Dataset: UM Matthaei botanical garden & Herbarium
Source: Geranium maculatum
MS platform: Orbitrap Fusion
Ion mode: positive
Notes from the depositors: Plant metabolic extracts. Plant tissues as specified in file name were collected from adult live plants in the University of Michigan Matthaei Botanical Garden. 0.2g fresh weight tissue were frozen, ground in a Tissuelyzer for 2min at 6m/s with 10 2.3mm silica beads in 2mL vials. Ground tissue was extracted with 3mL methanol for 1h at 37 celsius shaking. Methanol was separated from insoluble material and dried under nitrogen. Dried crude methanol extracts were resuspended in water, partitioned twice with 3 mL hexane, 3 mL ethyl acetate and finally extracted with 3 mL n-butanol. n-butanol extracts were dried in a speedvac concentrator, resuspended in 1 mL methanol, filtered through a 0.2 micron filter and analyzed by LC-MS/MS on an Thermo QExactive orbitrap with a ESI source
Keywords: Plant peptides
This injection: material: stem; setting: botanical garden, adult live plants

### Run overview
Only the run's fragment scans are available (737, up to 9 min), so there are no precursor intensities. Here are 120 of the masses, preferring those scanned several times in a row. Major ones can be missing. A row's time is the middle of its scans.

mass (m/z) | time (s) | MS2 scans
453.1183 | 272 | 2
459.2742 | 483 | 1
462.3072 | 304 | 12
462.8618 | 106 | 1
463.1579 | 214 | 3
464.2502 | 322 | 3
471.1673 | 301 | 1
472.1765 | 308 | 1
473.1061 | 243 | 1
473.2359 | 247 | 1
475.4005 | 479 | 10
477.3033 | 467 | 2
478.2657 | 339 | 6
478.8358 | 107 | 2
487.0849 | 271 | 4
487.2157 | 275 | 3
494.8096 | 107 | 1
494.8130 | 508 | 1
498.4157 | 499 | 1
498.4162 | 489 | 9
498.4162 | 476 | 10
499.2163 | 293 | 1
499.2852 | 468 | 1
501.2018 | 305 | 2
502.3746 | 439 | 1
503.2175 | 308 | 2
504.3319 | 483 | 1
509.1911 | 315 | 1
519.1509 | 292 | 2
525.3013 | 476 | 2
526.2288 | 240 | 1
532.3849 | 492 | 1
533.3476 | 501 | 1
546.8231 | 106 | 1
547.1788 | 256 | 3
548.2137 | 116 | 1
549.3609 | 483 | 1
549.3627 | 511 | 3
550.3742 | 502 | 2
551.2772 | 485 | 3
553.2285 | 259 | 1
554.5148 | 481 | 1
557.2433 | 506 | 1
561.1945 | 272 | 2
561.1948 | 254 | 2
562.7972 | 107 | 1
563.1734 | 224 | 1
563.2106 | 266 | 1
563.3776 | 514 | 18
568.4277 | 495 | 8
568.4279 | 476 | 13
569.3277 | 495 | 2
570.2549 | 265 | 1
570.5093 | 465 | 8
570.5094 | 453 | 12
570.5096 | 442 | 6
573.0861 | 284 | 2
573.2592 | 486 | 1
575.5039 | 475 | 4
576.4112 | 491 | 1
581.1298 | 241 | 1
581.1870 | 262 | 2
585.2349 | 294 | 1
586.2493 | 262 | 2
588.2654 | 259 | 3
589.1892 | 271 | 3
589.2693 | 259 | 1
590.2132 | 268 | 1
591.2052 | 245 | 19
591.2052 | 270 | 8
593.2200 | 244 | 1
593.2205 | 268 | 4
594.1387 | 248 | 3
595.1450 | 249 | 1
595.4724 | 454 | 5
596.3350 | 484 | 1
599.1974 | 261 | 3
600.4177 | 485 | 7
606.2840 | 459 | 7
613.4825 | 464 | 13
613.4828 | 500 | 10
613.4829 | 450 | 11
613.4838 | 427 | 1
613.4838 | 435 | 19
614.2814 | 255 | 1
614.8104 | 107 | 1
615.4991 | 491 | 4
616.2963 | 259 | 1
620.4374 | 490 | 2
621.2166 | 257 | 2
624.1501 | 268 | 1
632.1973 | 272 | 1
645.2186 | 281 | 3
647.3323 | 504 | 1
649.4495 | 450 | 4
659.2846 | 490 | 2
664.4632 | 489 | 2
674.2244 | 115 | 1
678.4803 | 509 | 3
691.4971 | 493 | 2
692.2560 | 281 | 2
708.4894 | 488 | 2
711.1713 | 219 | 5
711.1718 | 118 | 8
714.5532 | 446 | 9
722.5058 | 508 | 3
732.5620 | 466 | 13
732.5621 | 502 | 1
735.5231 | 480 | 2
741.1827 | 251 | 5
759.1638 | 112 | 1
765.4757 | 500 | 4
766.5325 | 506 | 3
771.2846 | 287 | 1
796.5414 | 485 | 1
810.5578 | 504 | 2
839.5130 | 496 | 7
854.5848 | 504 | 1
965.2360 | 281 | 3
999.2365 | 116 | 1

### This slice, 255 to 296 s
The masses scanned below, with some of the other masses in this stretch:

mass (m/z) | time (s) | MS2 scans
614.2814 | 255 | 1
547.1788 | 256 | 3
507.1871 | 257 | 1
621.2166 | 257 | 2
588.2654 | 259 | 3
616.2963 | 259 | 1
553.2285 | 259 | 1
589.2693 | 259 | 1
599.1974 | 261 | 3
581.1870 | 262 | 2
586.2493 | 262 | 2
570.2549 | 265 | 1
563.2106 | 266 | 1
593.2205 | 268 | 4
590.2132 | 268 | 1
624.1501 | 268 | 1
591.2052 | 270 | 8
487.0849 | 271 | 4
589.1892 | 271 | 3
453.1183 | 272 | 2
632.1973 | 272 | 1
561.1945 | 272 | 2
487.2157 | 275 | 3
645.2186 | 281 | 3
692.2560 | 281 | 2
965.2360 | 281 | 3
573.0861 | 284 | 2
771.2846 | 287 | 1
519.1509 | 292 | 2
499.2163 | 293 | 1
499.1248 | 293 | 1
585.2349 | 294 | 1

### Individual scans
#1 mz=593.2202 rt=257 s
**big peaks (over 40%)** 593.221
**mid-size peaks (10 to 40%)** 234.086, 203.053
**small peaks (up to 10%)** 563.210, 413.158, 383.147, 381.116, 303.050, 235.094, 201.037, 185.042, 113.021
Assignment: Tentatively Rourinoside, COc1cc(C(OC2OC(CO)C(O)C(O)C2O)C(CO)Oc2c(OC)cc(CCCO)cc2OC)ccc1O or a related isomer (C27H38O13, [M+Na]+). Estimated probability 0.52. Class: Lignan glycosides.
Candidates for C27H38O13 [M+Na]+, with the chance of each:
- Rourinoside, COc1cc(C(OC2OC(CO)C(O)C(O)C2O)C(CO)Oc2c(OC)cc(CCCO)cc2OC)ccc1O 0.42
- other 0.58
Peaks:
- 113.021: C3H6NaO3+
- 185.042: C6H10NaO5+
- 201.037: C6H10NaO6+
- 203.053: C6H12NaO6+
- 234.086: C11H15NaO4+•
- 235.094: C11H16NaO4+
- 303.050: C15H11O7+
- 381.116: C16H22NaO9+
- 383.147: C20H24NaO6+
- 413.158: C21H26NaO7+
- 563.210: C26H36NaO12+ loss of CH2O
- 593.221: C27H38NaO13+ (precursor)

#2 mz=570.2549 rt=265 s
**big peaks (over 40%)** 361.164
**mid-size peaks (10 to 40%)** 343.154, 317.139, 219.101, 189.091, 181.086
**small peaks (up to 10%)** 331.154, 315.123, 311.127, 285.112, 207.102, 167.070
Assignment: Tentatively COc1cc(C2Oc3c(OC)cc(CCCO)cc3C2COC2OC(CO)C(O)C(O)C2O)cc(OC)c1O or a related isomer (C27H36O12, [M+NH4]+). Estimated probability 0.52. Class: 2-arylbenzofuran flavonoids.
Peaks:
- 167.070: C9H11O3+
- 181.086: C10H13O3+
- 189.091: C12H13O2+
- 207.102: C12H15O3+
- 219.101: C13H15O3+
- 285.112: C17H17O4+
- 311.127: C19H19O4+
- 315.123: C18H19O5+
- 317.139: C18H21O5+
- 331.154: C19H23O5+
- 343.154: C20H23O5+
- 361.164: C20H25O6+

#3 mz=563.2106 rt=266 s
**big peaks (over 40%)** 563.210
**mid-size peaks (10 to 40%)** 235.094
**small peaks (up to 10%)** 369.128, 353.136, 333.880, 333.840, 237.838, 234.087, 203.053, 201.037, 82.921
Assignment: Tentative composition C26H36NaO12+. Estimated probability 0.85.
Peaks:
- 201.037: C6H10NaO6+
- 203.053: C6H12NaO6+
- 234.087: C11H15NaO4+•
- 235.094: C11H16NaO4+
- 353.136: C19H22NaO5+
- 563.210: C26H36NaO12+ (precursor)

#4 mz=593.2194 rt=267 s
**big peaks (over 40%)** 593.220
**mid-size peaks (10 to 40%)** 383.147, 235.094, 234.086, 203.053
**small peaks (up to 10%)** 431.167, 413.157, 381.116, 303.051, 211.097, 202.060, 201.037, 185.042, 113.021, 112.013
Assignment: Tentatively Rourinoside, COc1cc(C(OC2OC(CO)C(O)C(O)C2O)C(CO)Oc2c(OC)cc(CCCO)cc2OC)ccc1O or a related isomer (C27H38O13, [M+Na]+). Estimated probability 0.52. Class: Lignan glycosides.
Candidates for C27H38O13 [M+Na]+, with the chance of each:
- Rourinoside, COc1cc(C(OC2OC(CO)C(O)C(O)C2O)C(CO)Oc2c(OC)cc(CCCO)cc2OC)ccc1O 0.42
- other 0.58
Peaks:
- 113.021: C3H6NaO3+
- 185.042: C6H10NaO5+
- 201.037: C6H10NaO6+
- 203.053: C6H12NaO6+
- 234.086: C11H15NaO4+•
- 235.094: C11H16NaO4+
- 381.116: C16H22NaO9+
- 383.147: C20H24NaO6+
- 413.157: C21H26NaO7+
- 431.167: C21H28NaO8+
- 593.220: C27H38NaO13+ (precursor)

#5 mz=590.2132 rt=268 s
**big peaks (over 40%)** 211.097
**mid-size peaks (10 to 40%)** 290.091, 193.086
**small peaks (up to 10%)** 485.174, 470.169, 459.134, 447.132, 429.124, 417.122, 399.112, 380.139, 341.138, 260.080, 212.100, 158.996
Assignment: Tentative formulas, best first: C31H32N3O9+ 0.09.

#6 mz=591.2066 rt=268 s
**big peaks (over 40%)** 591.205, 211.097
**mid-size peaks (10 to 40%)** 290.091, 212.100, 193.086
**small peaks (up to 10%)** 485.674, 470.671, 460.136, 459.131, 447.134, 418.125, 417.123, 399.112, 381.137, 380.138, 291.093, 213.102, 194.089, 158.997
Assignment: Tentative composition C27H36NaO13+. This scan alone may not settle the call. Estimated probability 0.85.
Peaks:
- 193.086: C11H13O3+
- 211.097: C11H15O4+
- 290.091: C17H15NaO3+•
- 591.205: C27H36NaO13+ (precursor)

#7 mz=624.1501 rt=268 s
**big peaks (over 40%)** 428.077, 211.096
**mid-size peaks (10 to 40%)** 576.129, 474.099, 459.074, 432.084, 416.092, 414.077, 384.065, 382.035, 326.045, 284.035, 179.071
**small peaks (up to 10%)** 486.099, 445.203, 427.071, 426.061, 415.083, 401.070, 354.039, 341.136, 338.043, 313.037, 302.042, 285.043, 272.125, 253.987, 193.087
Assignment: Tentative formulas, best first: C34H26NO11+ 0.45.

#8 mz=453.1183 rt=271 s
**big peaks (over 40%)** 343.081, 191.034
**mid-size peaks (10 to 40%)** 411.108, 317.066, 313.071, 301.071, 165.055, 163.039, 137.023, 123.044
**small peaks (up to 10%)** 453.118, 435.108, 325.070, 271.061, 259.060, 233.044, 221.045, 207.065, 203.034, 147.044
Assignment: Tentatively Cinchonain-Ib, O=C1CC(c2ccc(O)c(O)c2)c2c(cc(O)c3c2OC(c2ccc(O)c(O)c2)C(O)C3)O1 (C24H20O9, [M+H]+). Estimated probability 0.67. Class: Flavonoids.
Candidates for C24H20O9 [M+H]+, with the chance of each:
- Cinchonain-Ib, O=C1CC(c2ccc(O)c(O)c2)c2c(cc(O)c3c2OC(c2ccc(O)c(O)c2)C(O)C3)O1 0.67
- cinchonain Id, O=C1CC(c2ccc(O)c(O)c2)c2c(O)cc3c(c2O1)CC(O)C(c1ccc(O)c(O)c1)O3 0.05
- O=C1CC(c2ccc(O)c(O)c2)c2c(cc3c(c2O)CC(O)C(c2ccc(O)c(O)c2)O3)O1 0.04
- other 0.24
Peaks:
- 123.044: C7H7O2+
- 137.023: C7H5O3+
- 147.044: C9H7O2+
- 163.039: C9H7O3+
- 165.055: C9H9O3+
- 191.034: C10H7O4+
- 203.034: C11H7O4+
- 207.065: C11H11O4+
- 221.045: C11H9O5+
- 233.044: C12H9O5+
- 259.060: C14H11O5+
- 301.071: C16H13O6+
- 313.071: C17H13O6+
- 317.066: C16H13O7+
- 343.081: C18H15O7+
- 411.108: C22H19O8+ loss of C2H2O
- 435.108: C24H19O8+ loss of H2O
- 453.118: C24H21O9+ (precursor)

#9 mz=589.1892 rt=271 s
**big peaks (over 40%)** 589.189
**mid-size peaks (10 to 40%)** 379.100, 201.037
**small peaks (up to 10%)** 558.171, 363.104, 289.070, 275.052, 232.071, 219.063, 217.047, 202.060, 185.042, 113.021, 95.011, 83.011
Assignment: Ion C27H34NaO13+, likely [M+Na]+ of C27H34O13; structure open. Estimated probability 0.87.
Peaks:
- 95.011: C3H4NaO2+
- 113.021: C3H6NaO3+
- 185.042: C6H10NaO5+
- 201.037: C6H10NaO6+
- 217.047: C10H10NaO4+
- 219.063: C10H12NaO4+
- 232.071: C11H13NaO4+•
- 275.052: C12H12NaO6+
- 363.104: C16H20NaO8+
- 379.100: C16H20NaO9+
- 589.189: C27H34NaO13+ (precursor)

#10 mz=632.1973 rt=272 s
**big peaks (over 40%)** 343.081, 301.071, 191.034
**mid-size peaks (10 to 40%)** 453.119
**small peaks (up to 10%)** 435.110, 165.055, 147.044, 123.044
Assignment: Tentatively O=C1CC(c2ccc(OC3OC(CO)C(O)C(O)C3O)c(O)c2)c2c(O)cc3c(c2O1)CC(O)C(c1ccc(O)c(O)c1)O3 or a related isomer (C30H30O14, [M+NH4]+). Estimated probability 0.52. Class: Flavonoids.
Candidates for C30H30O14 [M+NH4]+, with the chance of each:
- O=C1CC(c2ccc(OC3OC(CO)C(O)C(O)C3O)c(O)c2)c2c(O)cc3c(c2O1)CC(O)C(c1ccc(O)c(O)c1)O3 0.07
- Cinchonain Id 7-glucoside, O=C1CC(c2ccc(O)c(O)c2)c2c(OC3OC(CO)C(O)C(O)C3O)cc3c(c2O1)CC(O)C(c1ccc(O)c(O)c1)O3 0.06
- other 0.87
Peaks:
- 123.044: C7H7O2+
- 165.055: C9H9O3+
- 191.034: C10H7O4+
- 301.071: C16H13O6+
- 343.081: C18H15O7+
- 453.119: C24H21O9+

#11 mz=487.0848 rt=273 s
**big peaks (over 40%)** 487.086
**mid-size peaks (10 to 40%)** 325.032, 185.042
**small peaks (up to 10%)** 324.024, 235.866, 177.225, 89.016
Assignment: Tentatively Hyperoside, O=c1c(OC2OC(CO)C(O)C(O)C2O)c(-c2ccc(O)c(O)c2)oc2cc(O)cc(O)c12 or a related isomer (C21H20O12, [M+Na]+). Estimated probability 0.65. Class: Flavonoids.
Peaks:
- 185.042: C6H10NaO5+
- 324.024: C15H9NaO7+•
- 325.032: C15H10NaO7+
- 487.086: C21H20NaO12+ (precursor)

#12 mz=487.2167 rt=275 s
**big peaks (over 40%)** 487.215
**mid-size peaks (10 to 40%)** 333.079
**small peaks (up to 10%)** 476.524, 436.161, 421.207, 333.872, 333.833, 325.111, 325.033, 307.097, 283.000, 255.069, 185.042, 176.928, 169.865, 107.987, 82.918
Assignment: Tentative composition C21H36NaO11+. This scan alone may not settle the call. Estimated probability 0.87.
Peaks:
- 185.042: C6H10NaO5+
- 325.111: C10H22NaO10+
- 333.079: C11H18NaO10+
- 487.215: C21H36NaO11+ (precursor)

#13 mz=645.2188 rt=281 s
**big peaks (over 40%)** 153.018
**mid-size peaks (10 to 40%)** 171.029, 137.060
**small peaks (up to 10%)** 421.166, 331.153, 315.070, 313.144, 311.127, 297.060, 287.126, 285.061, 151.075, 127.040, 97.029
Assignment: Tentative composition C32H37O14+. Estimated probability 0.78.
Peaks:
- 137.060: C8H9O2+
- 151.075: C9H11O2+
- 153.018: C7H5O4+
- 171.029: C7H7O5+
- 297.060: C13H13O8+
- 313.144: C19H21O4+
- 315.070: C13H15O9+
- 331.153: C19H23O5+

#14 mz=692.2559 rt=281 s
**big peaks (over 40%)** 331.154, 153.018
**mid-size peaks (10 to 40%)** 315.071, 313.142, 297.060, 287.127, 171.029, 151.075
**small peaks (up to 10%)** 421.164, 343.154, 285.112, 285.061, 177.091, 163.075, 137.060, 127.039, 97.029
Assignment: Ion C33H42NO15+, likely [M+NH4]+ of C33H38O15; structure open. Estimated probability 0.99. Class: 2-arylbenzofuran flavonoids.
Peaks:
- 137.060: C8H9O2+
- 151.075: C9H11O2+
- 153.018: C7H5O4+
- 163.075: C10H11O2+
- 171.029: C7H7O5+
- 177.091: C11H13O2+
- 285.061: C12H13O8+
- 285.112: C17H17O4+
- 297.060: C13H13O8+
- 313.142: C19H21O4+
- 315.071: C13H15O9+
- 331.154: C19H23O5+
- 343.154: C20H23O5+
- 421.164: C25H25O6+

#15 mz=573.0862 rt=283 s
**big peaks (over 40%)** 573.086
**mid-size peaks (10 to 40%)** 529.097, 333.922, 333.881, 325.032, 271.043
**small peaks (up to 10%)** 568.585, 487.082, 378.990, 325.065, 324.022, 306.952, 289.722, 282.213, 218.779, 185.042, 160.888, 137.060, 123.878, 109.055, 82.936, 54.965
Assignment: Tentatively Quercetin 3-O-malonylglucoside, O=C(O)CC(=O)OCC1OC(Oc2c(-c3ccc(O)c(O)c3)oc3cc(O)cc(O)c3c2=O)C(O)C(O)C1O or a related isomer (C24H22O15, [M+Na]+).

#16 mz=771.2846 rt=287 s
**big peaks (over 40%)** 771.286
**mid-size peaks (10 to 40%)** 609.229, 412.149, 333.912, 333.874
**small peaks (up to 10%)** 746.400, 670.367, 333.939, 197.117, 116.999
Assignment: Composition C37H48NaO16+; not identified further. This scan alone may not settle the call.

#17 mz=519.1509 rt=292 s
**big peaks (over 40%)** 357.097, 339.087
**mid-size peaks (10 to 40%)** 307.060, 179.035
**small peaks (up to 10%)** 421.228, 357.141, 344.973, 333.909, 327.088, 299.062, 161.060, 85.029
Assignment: Ion C25H27O12+, likely [M+H]+ of C25H26O12; structure open. Estimated probability 0.85. Class: Coumarinolignans.
Peaks:
- 85.029: C4H5O2+
- 161.060: C10H9O2+
- 179.035: C9H7O4+
- 299.062: C9H15O11+
- 307.060: C18H11O5+
- 339.087: C19H15O6+
- 357.097: C19H17O7+

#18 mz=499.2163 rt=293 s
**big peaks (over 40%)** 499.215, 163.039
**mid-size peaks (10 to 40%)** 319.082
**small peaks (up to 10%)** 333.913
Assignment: Ion C24H35O11+, likely [M+H]+ of C24H34O11; structure open. This scan alone may not settle the call. Estimated probability 0.75.
Peaks:
- 163.039: C9H7O3+
- 499.215: C24H35O11+ (precursor)

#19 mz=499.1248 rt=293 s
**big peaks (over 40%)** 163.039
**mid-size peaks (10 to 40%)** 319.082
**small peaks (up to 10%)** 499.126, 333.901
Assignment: Tentatively Isochlorogenic acid A, O=C(C=Cc1ccc(O)c(O)c1)OC1CC(O)(C(=O)O)CC(OC(=O)C=Cc2ccc(O)c(O)c2)C1O (C25H24O12, [M+H-H2O]+). Estimated probability 0.51. Class: Organooxygen compounds.
Candidates, with the chance of each:
- Isochlorogenic acid A, O=C(C=Cc1ccc(O)c(O)c1)OC1CC(O)(C(=O)O)CC(OC(=O)C=Cc2ccc(O)c(O)c2)C1O as [M+H-H2O]+ 0.51
- 3,4-di-O-caffeoylquinic acid, O=C(C=Cc1ccc(O)c(O)c1)OC1CC(O)(C(=O)O)CC(O)C1OC(=O)C=Cc1ccc(O)c(O)c1 as [M+H-H2O]+ 0.06
- Cynarin, O=C(C=Cc1ccc(O)c(O)c1)OC1CC(OC(=O)C=Cc2ccc(O)c(O)c2)(C(=O)O)CC(O)C1O as [M+H-H2O]+ 0.06
- 3,4-Dicaffeoyl-1,5-quinolactone, O=C(C=Cc1ccc(O)c(O)c1)OC1CC2(O)CC(OC2=O)C1OC(=O)C=Cc1ccc(O)c(O)c1 as [M+H]+ 0.05
- other 0.32
Peaks:
- 163.039: C9H7O3+
- 319.082: C16H15O7+
- 499.126: C25H23O11+ (precursor)

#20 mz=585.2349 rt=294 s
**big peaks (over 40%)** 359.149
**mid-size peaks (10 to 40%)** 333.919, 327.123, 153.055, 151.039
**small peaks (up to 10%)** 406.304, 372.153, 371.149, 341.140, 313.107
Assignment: Ion C31H37O11+, likely [M+H]+ of C31H36O11; structure open. Estimated probability 0.78.
Peaks:
- 151.039: C8H7O3+
- 153.055: C8H9O3+
- 313.107: C18H17O5+
- 327.123: C19H19O5+
- 341.140: C20H21O5+
- 359.149: C20H23O6+
- 371.149: C21H23O6+

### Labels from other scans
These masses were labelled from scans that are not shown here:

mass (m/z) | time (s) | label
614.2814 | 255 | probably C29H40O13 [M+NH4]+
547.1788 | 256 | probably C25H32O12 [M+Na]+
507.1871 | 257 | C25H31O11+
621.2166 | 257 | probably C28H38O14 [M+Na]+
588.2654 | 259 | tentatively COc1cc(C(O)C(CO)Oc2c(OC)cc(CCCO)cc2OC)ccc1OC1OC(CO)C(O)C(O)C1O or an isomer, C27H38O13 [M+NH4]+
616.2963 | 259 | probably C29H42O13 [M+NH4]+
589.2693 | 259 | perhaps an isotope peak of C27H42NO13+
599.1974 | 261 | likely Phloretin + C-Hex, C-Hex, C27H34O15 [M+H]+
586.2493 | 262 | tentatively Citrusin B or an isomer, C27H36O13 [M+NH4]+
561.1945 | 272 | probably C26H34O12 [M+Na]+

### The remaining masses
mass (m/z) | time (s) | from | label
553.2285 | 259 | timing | probably [M+H-H2O]+ of the molecule that gives 588.2654 (C27H38O13)
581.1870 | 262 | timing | probably [M+H-H2O]+ of the molecule that gives 599.1974 (likely Phloretin + C-Hex, C-Hex)
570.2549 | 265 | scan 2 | tentatively COc1cc(C2Oc3c(OC)cc(CCCO)cc3C2COC2OC(CO)C(O)C(O)C2O)cc(OC)c1O or an isomer, C27H36O12 [M+NH4]+
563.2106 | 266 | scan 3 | tentatively C26H36NaO12+
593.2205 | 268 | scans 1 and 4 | tentatively Rourinoside or an isomer, C27H38O13 [M+Na]+
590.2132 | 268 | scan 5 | unknown
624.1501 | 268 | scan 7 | unknown
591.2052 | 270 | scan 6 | tentatively C27H36NaO13+
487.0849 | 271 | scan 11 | tentatively Hyperoside or an isomer, C21H20O12 [M+Na]+
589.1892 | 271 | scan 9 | probably C27H34O13 [M+Na]+
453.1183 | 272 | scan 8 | tentatively Cinchonain-Ib, C24H20O9 [M+H]+
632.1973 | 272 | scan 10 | tentatively O=C1CC(c2ccc(OC3OC(CO)C(O)C(O)C3O)c(O)c2)c2c(O)cc3c(c2O1)CC(O)C(c1ccc(O)c(O)c1)O3 or an isomer, C30H30O14 [M+NH4]+
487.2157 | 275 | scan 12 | tentatively C21H36NaO11+
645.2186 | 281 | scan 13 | tentatively C32H37O14+
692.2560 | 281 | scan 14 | probably C33H38O15 [M+NH4]+
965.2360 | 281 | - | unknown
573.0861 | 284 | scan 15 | tentatively Quercetin 3-O-malonylglucoside or an isomer, C24H22O15 [M+Na]+
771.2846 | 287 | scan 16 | probably C37H48NaO16+
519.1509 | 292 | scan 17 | probably C25H26O12 [M+H]+
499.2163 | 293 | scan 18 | probably C24H34O11 [M+H]+
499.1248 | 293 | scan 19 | tentatively Isochlorogenic acid A, C25H24O12 [M+H-H2O]+
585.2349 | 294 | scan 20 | probably C31H36O11 [M+H]+

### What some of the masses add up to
- At 259 s, 2 masses probably come from one molecule, tentatively COc1cc(C(O)C(CO)Oc2c(OC)cc(CCCO)cc2OC)ccc1OC1OC(CO)C(O)C(O)C1O or an isomer (C27H38O13): 588.2654 [M+NH4]+ and 553.2285 [M+H-H2O]+.
- At 261 s, 2 masses probably come from one molecule, likely Phloretin + C-Hex, C-Hex (C27H34O15): 599.1974 [M+H]+ and 581.1870 [M+H-H2O]+.